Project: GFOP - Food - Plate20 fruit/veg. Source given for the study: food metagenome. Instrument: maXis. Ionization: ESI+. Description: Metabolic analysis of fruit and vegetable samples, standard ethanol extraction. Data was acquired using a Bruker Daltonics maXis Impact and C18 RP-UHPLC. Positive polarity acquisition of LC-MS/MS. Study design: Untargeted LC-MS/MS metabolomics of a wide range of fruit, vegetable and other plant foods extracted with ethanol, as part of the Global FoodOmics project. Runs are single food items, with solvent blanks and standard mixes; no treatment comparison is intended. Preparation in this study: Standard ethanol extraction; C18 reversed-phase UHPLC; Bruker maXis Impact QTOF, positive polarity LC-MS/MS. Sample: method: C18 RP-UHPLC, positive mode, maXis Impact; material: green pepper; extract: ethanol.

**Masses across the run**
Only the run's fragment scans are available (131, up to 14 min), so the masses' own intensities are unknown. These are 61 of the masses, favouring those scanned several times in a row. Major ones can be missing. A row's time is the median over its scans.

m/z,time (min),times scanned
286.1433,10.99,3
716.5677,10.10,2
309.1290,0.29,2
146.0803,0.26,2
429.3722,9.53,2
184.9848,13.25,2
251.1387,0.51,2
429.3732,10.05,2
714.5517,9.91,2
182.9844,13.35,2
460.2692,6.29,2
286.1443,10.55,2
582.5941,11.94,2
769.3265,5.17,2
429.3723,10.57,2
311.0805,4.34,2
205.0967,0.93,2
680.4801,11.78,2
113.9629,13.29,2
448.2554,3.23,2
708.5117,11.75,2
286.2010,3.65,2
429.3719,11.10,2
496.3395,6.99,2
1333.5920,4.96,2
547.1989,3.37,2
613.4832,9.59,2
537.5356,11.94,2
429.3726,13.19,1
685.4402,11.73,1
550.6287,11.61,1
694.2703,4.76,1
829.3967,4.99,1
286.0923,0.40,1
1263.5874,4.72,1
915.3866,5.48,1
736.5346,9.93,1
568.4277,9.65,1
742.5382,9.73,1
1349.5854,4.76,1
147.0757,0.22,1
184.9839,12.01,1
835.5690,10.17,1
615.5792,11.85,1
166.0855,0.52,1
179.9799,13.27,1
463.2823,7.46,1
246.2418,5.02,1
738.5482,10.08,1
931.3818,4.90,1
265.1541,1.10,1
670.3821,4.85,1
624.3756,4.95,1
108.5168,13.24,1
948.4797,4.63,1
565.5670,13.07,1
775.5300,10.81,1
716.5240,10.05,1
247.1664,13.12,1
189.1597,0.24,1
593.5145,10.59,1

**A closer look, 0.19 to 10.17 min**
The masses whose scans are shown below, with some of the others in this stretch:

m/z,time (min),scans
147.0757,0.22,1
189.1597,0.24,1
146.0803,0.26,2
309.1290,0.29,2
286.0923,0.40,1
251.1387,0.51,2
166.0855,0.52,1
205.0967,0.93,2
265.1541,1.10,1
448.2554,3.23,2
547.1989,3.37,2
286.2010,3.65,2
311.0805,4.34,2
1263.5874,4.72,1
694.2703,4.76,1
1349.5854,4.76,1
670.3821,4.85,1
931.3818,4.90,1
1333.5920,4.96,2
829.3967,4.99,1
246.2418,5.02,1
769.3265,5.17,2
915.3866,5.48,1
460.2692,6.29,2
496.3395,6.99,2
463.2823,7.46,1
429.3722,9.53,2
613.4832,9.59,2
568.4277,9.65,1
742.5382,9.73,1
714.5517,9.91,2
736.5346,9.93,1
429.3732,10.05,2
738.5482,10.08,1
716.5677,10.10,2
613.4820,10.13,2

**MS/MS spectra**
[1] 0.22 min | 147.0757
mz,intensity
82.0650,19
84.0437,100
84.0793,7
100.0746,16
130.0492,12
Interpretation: Level 3: C5H10N2O3 | [M+H]+ | Glutamine or isomer | N=C(O)CCC(N)C(=O)O. Belongs to Carboxylic acids and derivatives.
Peak formulas, by exact mass:
  130.0492 C5H8NO3+ (NH3 lost)
  84.0437 C4H6NO+ (CH5NO2 lost)

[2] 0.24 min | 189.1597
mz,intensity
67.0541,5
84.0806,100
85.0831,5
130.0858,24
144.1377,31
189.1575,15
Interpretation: Composition C9H21N2O2+; not identified further. Class: Carboxylic acids and derivatives.
Peak formulas, by exact mass:
  189.1575 precursor
  144.1377 C8H18NO+ (CH3NO lost)
  130.0858 C6H12NO2+ (C3H9N lost)
  84.0806 C5H10N+
  67.0541 C5H7+

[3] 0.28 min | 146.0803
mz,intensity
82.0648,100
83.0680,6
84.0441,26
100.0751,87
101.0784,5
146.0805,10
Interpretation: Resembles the [M+H]+ spectrum of threonine (CC(O)C(N)C(=O)O, m/z 120.0655); the precursor differs by +C2H2. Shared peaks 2, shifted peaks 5. That gives C6H11NO3 ([M+H]+). Most simply C2H2 more (two carbons and a double bond), position undetermined. The scaffold is a hypothesis.
Peak formulas, by exact mass:
  146.0805 precursor
  100.0751 C5H10NO+ (CH2O2 lost)
  84.0441 C4H6NO+ (C2H6O2 lost)
  82.0648 C5H8N+ (CH2O2 + H2O lost)

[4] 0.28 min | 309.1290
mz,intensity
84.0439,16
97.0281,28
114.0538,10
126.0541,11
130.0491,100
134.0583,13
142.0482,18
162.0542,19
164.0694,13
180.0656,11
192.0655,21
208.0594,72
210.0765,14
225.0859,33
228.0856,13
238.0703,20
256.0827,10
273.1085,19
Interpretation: Likely formula C11H20N2O8 ([M+H]+, ion C11H21N2O8+). Class: Carboxylic acids and derivatives.
Ranked candidates for C11H20N2O8 [M+H]+:
  NC(=O)CCC(NCC(=O)C(O)C(O)C(O)CO)C(=O)O 45%
  NC(=O)CCC(NC(C=O)C(O)C(O)C(O)CO)C(=O)O (in silico) 3%
  other 52%
Peak formulas, by exact mass:
  273.1085 C11H17N2O6+ (2 H2O lost)
  256.0827 C11H14NO6+ (2 H2O + NH3 lost)
  238.0703 C11H12NO5+
  228.0856 C10H14NO5+
  225.0859 C10H13N2O4+
  210.0765 C10H12NO4+
  208.0594 C10H10NO4+
  192.0655 C10H10NO3+
  180.0656 C9H10NO3+
  164.0694 C9H10NO2+
  162.0542 C9H8NO2+
  130.0491 C5H8NO3+
  126.0541 C6H8NO2+
  114.0538 C5H8NO2+
  97.0281 C5H5O2+
  84.0439 C4H6NO+

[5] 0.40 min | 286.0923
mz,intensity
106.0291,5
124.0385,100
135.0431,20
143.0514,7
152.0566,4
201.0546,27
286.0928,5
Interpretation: Likely formula C12H15NO7 ([M+H]+, ion C12H16NO7+).
Ranked candidates for C12H15NO7 [M+H]+:
  Buchananine, O=C(OCC1OC(O)C(O)C(O)C1O)c1cccnc1 25%
  O=C(OC1OC(CO)C(O)C(O)C1O)c1cccnc1 (in silico) 3%
  other 72%
Peak formulas, by exact mass:
  286.0928 precursor
  135.0431 C8H7O2+
  124.0385 C6H6NO2+
  106.0291 C6H4NO+

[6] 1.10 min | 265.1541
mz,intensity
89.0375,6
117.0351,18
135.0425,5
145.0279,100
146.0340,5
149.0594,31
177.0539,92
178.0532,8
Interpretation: C14H20N2O3, seen as [M+H]+. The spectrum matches Feruloylputrescine, c1(C=CC(=O)NCCCCN)ccc(O)c(OC)c1 (MSI level 2). Class: Cinnamic acids and derivatives.
Peak formulas, by exact mass:
  177.0539 C10H9O3+ feruloyl acylium
  149.0594 C9H9O2+ from *C=Cc1ccc(O)c(OC)c1
  145.0279 C9H5O2+
  89.0375 C7H5+

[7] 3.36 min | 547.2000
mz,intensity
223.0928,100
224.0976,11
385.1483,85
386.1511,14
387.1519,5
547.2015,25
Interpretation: Likely formula C22H36O14 ([M+Na]+, ion C22H36NaO14+).
Peak formulas, by exact mass:
  547.2015 precursor
  223.0928 C10H16NaO4+

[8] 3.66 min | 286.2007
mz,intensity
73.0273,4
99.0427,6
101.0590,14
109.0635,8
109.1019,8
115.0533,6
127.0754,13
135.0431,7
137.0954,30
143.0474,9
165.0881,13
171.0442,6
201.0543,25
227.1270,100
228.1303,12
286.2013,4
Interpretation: Composition C15H28NO4+; not identified further.
Peak formulas, by exact mass:
  286.2013 precursor
  227.1270 C12H19O4+ (C3H9N lost)
  137.0954 C9H13O+
  135.0431 C8H7O2+
  127.0754 C7H11O2+
  115.0533 C9H7+
  109.1019 C8H13+
  101.0590 C5H9O2+
  73.0273 C3H5O2+

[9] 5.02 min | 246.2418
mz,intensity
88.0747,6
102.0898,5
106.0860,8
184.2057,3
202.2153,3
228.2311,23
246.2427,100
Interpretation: Composition C14H32NO2+; not identified further. Class: Fatty Acyls.
Peak formulas, by exact mass:
  246.2427 precursor
  228.2311 C14H30NO+ (H2O lost)
  202.2153 C12H28NO+ (C2H4O lost)
  184.2057 C12H26N+ (C2H6O2 lost)

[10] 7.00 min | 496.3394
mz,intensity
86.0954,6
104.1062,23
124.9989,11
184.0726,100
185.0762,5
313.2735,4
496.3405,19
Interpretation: Level 3: LPC 16:0 | C24H50NO7P | [M+H]+. Branching and the place of the chain on the backbone are not determined.
Peak formulas, by exact mass:
  496.3405 precursor
  313.2735 C19H37O3+
  184.0726 C5H15NO4P+
  124.9989 C2H6O4P+
  104.1062 C5H14NO+
  86.0954 C5H12N+

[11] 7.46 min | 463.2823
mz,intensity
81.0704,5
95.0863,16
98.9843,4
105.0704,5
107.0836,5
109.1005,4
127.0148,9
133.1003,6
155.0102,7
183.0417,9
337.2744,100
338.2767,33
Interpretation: Likely formula C23H43O7P ([M+H]+, ion C23H44O7P+). Class: Glycerophospholipids.
Ranked candidates for C23H43O7P [M+H]+:
  CCCCCC=CCC=CCCCCCCCC(=O)OCC(O)COP(=O)(O)OCC 50%
  CCCCCC=CCC=CCCCCCCCC(=O)OCC(O)COP(=O)(OC)OC (in silico) 4%
  CCCCCC=CCC=CCCCCCCCC(=O)OC(CO)COP(=O)(O)OCC (in silico) 3%
  other 43%
Peak formulas, by exact mass:
  337.2744 C21H37O3+
  183.0417 C5H12O5P+
  155.0102 C3H8O5P+
  133.1003 C10H13+
  127.0148 C2H8O4P+
  109.1005 C8H13+
  105.0704 C8H9+
  98.9843 H4O4P+
  95.0863 C7H11+
  81.0704 C6H9+

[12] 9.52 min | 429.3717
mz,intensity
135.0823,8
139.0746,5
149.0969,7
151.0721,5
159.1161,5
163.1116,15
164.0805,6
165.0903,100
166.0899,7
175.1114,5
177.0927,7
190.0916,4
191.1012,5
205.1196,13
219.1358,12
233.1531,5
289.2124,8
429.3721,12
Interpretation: Composition C29H49O2+; not identified further. Class: Prenol lipids.
Ranked candidates for C29H48O2 [M+H]+:
  Cc1c(C)c2c(c(C)c1O)CCC(C)(C=CCC(C)CCCC(C)CCCC(C)C)O2 26%
  other 74%
Peak formulas, by exact mass:
  429.3721 precursor
  233.1531 C15H21O2+
  175.1114 C12H15O+
  165.0903 C10H13O2+
  163.1116 C11H15O+
  159.1161 C12H15+
  149.0969 C10H13O+
  139.0746 C8H11O2+

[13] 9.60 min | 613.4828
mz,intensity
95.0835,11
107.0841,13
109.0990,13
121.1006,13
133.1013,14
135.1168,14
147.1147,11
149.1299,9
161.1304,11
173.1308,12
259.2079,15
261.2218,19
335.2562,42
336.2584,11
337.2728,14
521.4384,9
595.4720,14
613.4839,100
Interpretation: Likely formula C39H64O5 ([M+H]+, ion C39H65O5+). Class: Glycerolipids.
Peak formulas, by exact mass:
  613.4839 precursor
  595.4720 C39H63O4+ (H2O lost)
  521.4384 C36H57O2+ (C3H8O3 lost)
  337.2728 C21H37O3+
  335.2562 C21H35O3+
  261.2218 C18H29O+
  135.1168 C10H15+
  133.1013 C10H13+
  121.1006 C9H13+

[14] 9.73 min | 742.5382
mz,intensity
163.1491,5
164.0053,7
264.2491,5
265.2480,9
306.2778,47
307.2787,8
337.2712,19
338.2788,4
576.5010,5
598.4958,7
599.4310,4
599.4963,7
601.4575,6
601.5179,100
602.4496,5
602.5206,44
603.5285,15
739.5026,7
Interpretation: phosphatidylethanolamine; PE 36:3; C41H76NO8P; [M+H]+. Sum composition; the individual chains are not resolved.
Peak formulas, by exact mass:
  602.4496 C33H65NO6P+
  601.5179 C39H69O4+
  601.4575 C34H66O6P+
  598.4958 C35H69NO4P+
  576.5010 C36H66NO4+
  337.2712 C21H37O3+
  306.2778 C20H36NO+
  163.1491 C12H19+

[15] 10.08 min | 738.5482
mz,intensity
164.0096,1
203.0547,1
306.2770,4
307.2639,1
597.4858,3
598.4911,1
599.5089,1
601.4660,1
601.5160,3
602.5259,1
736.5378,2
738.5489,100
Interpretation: Probably HexCer 34:1;O3, C40H77NO9, as [M+Na]+. Another ion of the same compound would help confirm this.
Peak formulas, by exact mass:
  738.5489 precursor
  307.2639 C20H35O2+
  203.0547 C8H11O6+

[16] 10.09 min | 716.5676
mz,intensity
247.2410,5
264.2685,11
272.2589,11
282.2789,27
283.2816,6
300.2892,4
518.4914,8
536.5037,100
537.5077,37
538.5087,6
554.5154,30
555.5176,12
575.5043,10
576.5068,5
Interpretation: Comes out with scan 15, and the two masses fit one molecule, C40H77NO9, as [M+Na]+ there and [M+H]+ here. The ion is then C40H78NO9+.
Peak formulas, by exact mass:
  575.5043 C37H67O4+
  554.5154 C34H68NO4+
  536.5037 C34H66NO3+
  518.4914 C34H64NO2+
  300.2892 C18H38NO2+
  282.2789 C18H36NO+
  272.2589 C16H34NO2+
  264.2685 C18H34N+
  247.2410 C18H31+

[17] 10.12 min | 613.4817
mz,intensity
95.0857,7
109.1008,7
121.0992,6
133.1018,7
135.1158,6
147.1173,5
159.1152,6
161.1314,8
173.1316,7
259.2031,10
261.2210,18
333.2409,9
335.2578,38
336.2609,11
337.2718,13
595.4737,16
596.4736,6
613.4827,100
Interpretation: Likely formula C39H64O5 ([M+H]+, ion C39H65O5+). Class: Glycerolipids.
Peak formulas, by exact mass:
  613.4827 precursor
  595.4737 C39H63O4+ (H2O lost)
  337.2718 C21H37O3+
  335.2578 C21H35O3+
  333.2409 C21H33O3+
  261.2210 C18H29O+
  173.1316 C13H17+
  161.1314 C12H17+
  147.1173 C11H15+
  135.1158 C10H15+
  133.1018 C10H13+
  109.1008 C8H13+
  95.0857 C7H11+

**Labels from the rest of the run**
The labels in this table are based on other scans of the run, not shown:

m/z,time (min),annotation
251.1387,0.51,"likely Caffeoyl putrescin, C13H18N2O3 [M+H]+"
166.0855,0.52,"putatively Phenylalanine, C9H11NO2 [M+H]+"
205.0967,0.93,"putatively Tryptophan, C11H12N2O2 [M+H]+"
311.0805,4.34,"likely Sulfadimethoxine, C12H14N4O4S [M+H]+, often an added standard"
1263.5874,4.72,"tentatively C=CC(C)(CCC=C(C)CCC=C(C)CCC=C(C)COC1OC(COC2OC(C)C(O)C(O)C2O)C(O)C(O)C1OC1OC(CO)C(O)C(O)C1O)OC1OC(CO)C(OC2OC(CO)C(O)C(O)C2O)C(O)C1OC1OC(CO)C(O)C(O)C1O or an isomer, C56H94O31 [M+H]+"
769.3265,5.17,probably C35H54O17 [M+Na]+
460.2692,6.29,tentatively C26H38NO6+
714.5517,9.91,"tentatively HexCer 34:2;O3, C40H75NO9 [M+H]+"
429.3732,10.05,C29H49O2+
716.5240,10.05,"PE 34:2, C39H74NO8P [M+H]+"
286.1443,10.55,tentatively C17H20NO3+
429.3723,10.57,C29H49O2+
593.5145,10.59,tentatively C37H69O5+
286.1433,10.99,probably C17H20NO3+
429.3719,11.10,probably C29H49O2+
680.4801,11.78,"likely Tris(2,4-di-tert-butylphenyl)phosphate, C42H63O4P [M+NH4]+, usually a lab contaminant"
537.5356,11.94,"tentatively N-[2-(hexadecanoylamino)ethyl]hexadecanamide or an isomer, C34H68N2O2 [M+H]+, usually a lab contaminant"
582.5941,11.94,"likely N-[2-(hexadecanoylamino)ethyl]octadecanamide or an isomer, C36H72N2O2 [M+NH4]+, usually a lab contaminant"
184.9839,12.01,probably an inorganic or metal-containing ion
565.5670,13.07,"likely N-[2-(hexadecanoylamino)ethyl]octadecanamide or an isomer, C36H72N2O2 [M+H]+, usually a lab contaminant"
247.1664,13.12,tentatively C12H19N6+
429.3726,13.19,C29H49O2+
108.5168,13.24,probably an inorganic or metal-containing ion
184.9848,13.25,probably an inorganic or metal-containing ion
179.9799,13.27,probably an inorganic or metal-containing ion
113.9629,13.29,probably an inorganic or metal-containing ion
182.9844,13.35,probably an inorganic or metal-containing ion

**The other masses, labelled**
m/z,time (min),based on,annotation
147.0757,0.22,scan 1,"tentatively Glutamine or an isomer, C5H10N2O3 [M+H]+"
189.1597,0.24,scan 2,C9H21N2O2+
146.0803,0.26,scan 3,probably C6H11NO3 [M+H]+
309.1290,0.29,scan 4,probably C11H20N2O8 [M+H]+
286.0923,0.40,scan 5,probably C12H15NO7 [M+H]+
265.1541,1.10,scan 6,"putatively Feruloylputrescine, C14H20N2O3 [M+H]+"
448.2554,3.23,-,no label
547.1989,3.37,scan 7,probably C22H36O14 [M+Na]+
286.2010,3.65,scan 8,C15H28NO4+
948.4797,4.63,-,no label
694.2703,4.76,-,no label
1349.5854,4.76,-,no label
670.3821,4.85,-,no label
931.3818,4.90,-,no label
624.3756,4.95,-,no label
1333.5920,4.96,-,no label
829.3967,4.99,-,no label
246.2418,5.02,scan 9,C14H32NO2+
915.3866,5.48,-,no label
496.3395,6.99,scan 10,"LPC 16:0, C24H50NO7P [M+H]+"
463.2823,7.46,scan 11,probably C23H43O7P [M+H]+
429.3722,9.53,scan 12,C29H49O2+
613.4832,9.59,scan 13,probably C39H64O5 [M+H]+
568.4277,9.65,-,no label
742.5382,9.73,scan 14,"PE 36:3, C41H76NO8P [M+H]+"
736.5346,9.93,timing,probably [M+Na]+ of the molecule that gives 714.5517 (tentatively HexCer 34:2;O3)
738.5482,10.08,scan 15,"likely HexCer 34:1;O3, C40H77NO9 [M+Na]+"
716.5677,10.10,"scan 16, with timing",probably [M+H]+ of the molecule that gives 738.5482 (likely HexCer 34:1;O3)
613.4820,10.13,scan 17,probably C39H64O5 [M+H]+
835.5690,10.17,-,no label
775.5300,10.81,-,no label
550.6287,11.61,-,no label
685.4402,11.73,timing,"probably [M+Na]+ of the molecule that gives 680.4801 (likely Tris(2,4-di-tert-butylphenyl)phosphate), usually a lab contaminant"
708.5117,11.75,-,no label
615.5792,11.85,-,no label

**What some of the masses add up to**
- At 9.91 min, 2 masses probably come from one molecule, tentatively HexCer 34:2;O3 (C40H75NO9): 714.5517 [M+H]+ and 736.5346 [M+Na]+.
- At 10.08 min, 2 masses probably come from one molecule, likely HexCer 34:1;O3 (C40H77NO9): 738.5482 [M+Na]+ and 716.5677 [M+H]+.
- At 11.78 min, 2 masses probably come from one molecule, likely Tris(2,4-di-tert-butylphenyl)phosphate (C42H63O4P), usually a lab contaminant: 680.4801 [M+NH4]+ and 685.4402 [M+Na]+.